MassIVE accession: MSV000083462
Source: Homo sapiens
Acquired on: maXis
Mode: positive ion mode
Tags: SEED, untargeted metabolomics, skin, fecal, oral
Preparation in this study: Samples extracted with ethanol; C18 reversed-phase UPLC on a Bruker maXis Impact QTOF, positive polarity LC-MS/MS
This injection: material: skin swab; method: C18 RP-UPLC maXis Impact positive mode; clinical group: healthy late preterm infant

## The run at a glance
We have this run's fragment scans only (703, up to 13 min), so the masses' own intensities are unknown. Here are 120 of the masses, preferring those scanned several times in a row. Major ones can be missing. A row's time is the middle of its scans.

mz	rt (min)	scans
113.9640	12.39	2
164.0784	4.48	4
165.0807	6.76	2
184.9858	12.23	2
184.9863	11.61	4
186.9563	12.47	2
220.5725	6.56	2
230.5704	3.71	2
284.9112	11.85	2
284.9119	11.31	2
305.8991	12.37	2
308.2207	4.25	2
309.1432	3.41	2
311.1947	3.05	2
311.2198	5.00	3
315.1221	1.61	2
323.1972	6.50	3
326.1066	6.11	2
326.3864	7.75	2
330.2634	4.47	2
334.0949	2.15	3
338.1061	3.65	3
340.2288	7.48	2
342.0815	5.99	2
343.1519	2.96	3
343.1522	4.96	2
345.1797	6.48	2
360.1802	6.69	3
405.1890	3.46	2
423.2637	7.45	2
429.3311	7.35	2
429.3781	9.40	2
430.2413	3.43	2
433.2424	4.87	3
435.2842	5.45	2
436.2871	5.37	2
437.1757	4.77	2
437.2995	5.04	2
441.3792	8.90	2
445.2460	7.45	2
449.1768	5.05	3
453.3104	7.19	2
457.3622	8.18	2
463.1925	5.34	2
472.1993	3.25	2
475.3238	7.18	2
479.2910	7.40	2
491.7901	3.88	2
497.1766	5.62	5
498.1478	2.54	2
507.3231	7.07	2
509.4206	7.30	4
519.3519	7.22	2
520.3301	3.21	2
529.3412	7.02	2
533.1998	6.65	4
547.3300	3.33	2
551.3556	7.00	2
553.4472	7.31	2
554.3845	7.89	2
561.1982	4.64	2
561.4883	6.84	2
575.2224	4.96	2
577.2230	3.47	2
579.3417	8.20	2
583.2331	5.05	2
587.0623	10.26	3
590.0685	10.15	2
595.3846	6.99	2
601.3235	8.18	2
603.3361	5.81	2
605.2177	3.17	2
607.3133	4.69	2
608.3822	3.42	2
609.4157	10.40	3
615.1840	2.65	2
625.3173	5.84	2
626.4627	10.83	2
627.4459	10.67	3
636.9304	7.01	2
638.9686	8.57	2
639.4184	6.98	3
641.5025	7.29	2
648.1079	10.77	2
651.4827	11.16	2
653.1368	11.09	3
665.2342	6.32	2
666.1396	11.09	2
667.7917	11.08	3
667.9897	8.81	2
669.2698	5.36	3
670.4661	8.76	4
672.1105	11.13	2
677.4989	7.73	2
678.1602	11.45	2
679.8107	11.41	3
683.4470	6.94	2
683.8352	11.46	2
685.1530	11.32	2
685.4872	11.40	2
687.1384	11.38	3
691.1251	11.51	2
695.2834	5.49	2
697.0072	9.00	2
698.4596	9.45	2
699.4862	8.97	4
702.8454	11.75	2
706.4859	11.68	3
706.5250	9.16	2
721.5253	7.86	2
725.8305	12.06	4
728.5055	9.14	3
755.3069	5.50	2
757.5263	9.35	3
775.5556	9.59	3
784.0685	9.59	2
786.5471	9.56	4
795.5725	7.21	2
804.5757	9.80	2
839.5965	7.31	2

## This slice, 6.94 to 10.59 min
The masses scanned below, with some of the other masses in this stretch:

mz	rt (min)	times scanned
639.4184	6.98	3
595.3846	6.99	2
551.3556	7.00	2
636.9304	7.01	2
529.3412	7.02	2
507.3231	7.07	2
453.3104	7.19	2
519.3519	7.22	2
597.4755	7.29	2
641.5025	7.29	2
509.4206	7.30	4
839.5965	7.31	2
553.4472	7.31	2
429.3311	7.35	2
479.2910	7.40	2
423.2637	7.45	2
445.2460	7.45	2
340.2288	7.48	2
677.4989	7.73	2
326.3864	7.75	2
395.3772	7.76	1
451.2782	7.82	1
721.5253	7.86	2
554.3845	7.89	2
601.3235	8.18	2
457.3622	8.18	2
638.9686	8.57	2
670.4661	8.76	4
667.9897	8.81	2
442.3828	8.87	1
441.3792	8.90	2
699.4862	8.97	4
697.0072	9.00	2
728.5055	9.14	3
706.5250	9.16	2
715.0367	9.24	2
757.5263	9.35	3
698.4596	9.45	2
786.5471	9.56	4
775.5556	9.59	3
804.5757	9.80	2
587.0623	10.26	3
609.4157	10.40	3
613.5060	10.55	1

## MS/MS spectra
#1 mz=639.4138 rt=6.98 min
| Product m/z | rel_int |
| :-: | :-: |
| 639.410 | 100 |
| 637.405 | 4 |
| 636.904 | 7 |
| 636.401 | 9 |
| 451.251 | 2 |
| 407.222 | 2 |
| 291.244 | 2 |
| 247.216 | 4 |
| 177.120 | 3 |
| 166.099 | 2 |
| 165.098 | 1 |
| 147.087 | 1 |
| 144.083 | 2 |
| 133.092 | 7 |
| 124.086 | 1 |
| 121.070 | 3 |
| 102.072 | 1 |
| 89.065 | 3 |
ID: Best ion formula, uncertain: C33H60NaO10+. This scan alone may not settle the call.

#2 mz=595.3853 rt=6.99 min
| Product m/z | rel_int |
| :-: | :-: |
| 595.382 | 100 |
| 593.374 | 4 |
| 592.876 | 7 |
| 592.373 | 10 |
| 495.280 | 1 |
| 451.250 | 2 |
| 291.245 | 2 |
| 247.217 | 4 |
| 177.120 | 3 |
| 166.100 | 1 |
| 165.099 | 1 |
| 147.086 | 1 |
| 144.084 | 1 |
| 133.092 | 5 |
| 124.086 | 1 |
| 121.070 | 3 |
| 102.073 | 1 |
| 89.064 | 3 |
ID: Best ion formula, uncertain: C31H56NaO9+. This scan alone may not settle the call.

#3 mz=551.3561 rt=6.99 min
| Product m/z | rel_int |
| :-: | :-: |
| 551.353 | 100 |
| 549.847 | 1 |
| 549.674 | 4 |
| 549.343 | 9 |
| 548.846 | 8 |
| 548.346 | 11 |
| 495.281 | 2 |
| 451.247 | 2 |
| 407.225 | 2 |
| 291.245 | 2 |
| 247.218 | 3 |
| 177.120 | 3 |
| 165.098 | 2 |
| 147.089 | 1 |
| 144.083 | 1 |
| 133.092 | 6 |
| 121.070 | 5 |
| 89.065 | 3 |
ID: Best ion formula, uncertain: C29H52NaO8+. This ion alone may not settle the call.

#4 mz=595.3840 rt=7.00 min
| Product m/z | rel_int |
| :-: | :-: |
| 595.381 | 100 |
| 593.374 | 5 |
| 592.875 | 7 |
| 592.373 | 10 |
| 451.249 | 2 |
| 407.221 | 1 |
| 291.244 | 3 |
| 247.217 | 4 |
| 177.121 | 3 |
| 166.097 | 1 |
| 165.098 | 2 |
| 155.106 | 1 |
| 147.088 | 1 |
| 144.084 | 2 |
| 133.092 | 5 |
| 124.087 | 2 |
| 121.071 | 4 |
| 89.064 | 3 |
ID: Best ion formula, uncertain: C31H56NaO9+. This scan alone may not settle the call.

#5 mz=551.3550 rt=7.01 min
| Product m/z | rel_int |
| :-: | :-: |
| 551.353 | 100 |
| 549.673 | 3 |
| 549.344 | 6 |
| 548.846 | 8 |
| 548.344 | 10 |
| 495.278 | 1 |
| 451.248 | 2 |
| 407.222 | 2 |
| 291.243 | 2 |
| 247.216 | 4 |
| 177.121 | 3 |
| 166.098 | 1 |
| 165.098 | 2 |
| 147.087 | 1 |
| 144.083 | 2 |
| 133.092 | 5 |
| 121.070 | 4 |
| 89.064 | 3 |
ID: Best ion formula, uncertain: C29H52NaO8+. This ion alone may not settle the call.

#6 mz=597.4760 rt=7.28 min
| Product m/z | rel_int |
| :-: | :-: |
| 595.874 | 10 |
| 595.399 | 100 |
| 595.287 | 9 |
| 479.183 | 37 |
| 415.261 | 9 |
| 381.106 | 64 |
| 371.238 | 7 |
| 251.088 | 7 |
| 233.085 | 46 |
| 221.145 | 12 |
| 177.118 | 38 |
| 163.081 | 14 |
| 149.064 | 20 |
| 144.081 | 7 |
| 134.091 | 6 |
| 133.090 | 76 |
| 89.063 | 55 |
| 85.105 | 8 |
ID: No confident formula. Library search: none.

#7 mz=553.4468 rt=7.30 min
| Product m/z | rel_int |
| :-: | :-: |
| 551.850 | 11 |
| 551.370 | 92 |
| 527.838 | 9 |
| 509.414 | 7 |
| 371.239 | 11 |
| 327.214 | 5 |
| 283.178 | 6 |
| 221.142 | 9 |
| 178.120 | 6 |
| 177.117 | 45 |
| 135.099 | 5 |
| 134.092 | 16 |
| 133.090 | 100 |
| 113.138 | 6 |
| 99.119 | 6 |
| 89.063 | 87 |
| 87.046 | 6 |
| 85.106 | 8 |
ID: Best ion formula, uncertain: C28H61N2O8+. This ion alone may not settle the call.

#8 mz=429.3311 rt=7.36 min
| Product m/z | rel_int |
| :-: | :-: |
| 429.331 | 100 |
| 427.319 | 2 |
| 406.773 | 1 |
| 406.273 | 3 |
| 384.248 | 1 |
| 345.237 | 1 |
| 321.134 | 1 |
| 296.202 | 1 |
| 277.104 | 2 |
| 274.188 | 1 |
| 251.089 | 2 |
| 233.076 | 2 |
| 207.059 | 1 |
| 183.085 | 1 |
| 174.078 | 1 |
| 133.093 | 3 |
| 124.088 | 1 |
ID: Best ion formula, uncertain: C23H45N2O5+. This ion alone may not settle the call.

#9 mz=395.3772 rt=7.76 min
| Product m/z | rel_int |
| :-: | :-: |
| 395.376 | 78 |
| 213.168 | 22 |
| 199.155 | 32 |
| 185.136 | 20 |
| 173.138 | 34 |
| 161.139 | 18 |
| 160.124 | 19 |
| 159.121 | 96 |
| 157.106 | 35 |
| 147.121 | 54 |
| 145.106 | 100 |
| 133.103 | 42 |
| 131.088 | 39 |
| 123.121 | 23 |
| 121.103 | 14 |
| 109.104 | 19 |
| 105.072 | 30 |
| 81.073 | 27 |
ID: By mass alone: 161.139 C6H17N4O+, 121.103 C9H13+. No confident formula. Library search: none.

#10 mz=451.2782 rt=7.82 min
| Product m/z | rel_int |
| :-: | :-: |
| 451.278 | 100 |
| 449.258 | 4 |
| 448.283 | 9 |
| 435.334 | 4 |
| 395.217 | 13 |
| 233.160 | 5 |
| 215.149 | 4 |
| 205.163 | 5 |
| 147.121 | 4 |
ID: Best ion formula, uncertain: C27H40NaO4+. This ion alone may not settle the call.

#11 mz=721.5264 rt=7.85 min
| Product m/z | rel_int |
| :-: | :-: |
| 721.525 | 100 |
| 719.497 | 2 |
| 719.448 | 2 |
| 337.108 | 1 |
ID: Best ion formula, uncertain: C40H74NaO9+. This ion alone may not settle the call.

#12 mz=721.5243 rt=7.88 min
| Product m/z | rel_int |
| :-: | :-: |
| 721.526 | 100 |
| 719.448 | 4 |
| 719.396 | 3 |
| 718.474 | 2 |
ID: Composition C40H74NaO9+; not identified further. This ion alone may not settle the call.

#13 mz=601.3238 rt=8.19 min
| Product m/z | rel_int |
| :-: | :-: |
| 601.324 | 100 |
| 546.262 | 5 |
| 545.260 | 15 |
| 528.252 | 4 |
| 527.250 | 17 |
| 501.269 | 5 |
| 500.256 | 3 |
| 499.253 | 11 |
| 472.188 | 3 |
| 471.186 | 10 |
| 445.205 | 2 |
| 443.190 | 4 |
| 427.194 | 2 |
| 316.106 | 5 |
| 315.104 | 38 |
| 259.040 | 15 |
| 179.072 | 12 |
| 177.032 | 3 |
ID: Precursor loses C4H8 to 545.260. Formula candidates: C30H49O12+ 0.35. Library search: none.

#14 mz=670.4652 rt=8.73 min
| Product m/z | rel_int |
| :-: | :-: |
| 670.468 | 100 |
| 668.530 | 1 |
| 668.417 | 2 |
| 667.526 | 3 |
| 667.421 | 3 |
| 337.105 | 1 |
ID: Best ion formula, uncertain: C38H65NNaO7+. This ion alone may not settle the call.

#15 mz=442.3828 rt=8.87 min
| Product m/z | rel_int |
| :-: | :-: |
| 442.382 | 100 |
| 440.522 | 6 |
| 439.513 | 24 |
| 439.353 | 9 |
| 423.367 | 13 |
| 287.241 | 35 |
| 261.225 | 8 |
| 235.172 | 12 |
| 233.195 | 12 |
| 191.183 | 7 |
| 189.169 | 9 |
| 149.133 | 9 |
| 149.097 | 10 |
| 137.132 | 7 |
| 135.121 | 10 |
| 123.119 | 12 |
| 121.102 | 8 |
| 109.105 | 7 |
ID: By mass alone: 149.133 C11H17+, 123.119 C9H15+. No confident formula. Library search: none.

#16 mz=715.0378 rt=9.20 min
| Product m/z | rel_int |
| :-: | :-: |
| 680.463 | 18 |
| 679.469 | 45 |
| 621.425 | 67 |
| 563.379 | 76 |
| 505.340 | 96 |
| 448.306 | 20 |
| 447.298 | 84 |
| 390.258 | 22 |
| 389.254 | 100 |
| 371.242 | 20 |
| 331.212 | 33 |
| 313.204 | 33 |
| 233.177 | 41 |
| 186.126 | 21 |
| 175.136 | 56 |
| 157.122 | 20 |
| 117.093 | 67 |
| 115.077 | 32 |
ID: No confident formula. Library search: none.

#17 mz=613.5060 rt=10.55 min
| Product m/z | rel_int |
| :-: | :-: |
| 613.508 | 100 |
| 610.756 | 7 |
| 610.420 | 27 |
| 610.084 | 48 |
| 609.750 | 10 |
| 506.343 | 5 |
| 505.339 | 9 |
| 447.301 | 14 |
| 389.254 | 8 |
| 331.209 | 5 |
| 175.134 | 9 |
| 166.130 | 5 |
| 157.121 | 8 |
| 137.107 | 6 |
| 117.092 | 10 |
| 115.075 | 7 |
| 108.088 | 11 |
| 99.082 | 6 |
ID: By mass alone: 99.082 C6H11O+. No confident formula. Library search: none.

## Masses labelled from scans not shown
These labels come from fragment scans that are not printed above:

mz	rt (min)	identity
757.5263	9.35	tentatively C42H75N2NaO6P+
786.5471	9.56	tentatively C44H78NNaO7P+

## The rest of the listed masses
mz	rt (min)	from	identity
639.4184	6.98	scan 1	tentatively C33H60NaO10+, in a PEG-type series, so probably a contaminant
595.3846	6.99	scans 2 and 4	tentatively C31H56NaO9+, in a PEG-type series, so probably a contaminant
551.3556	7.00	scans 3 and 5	tentatively C29H52NaO8+, in a PEG-type series, so probably a contaminant
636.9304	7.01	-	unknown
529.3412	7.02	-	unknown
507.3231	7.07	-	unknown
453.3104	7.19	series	probably an ethoxylated polymer, in a series 44.026 Da apart in neutral mass
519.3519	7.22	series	probably an ethoxylated polymer, in a series 44.026 Da apart in neutral mass
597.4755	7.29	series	probably an ethoxylated polymer, in a series 44.026 Da apart in neutral mass
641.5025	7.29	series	probably an ethoxylated polymer, in a series 44.026 Da apart in neutral mass
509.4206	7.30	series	probably an ethoxylated polymer, in a series 44.026 Da apart in neutral mass
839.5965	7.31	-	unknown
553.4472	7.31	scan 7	tentatively C28H61N2O8+
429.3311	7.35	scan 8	tentatively C23H45N2O5+
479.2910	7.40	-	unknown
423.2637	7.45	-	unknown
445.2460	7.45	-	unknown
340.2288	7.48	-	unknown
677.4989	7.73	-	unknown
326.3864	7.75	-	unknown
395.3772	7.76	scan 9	unknown
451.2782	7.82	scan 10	tentatively C27H40NaO4+
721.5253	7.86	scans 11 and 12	tentatively C40H74NaO9+
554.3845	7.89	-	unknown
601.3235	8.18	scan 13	unknown
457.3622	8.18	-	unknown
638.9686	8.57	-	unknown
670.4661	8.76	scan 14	tentatively C38H65NNaO7+
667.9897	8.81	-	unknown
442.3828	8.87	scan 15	unknown
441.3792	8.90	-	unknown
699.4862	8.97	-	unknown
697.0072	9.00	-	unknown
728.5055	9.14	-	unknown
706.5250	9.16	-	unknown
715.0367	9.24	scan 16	unknown
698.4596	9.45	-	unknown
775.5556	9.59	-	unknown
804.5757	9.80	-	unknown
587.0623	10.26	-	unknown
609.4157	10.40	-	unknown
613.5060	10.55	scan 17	unknown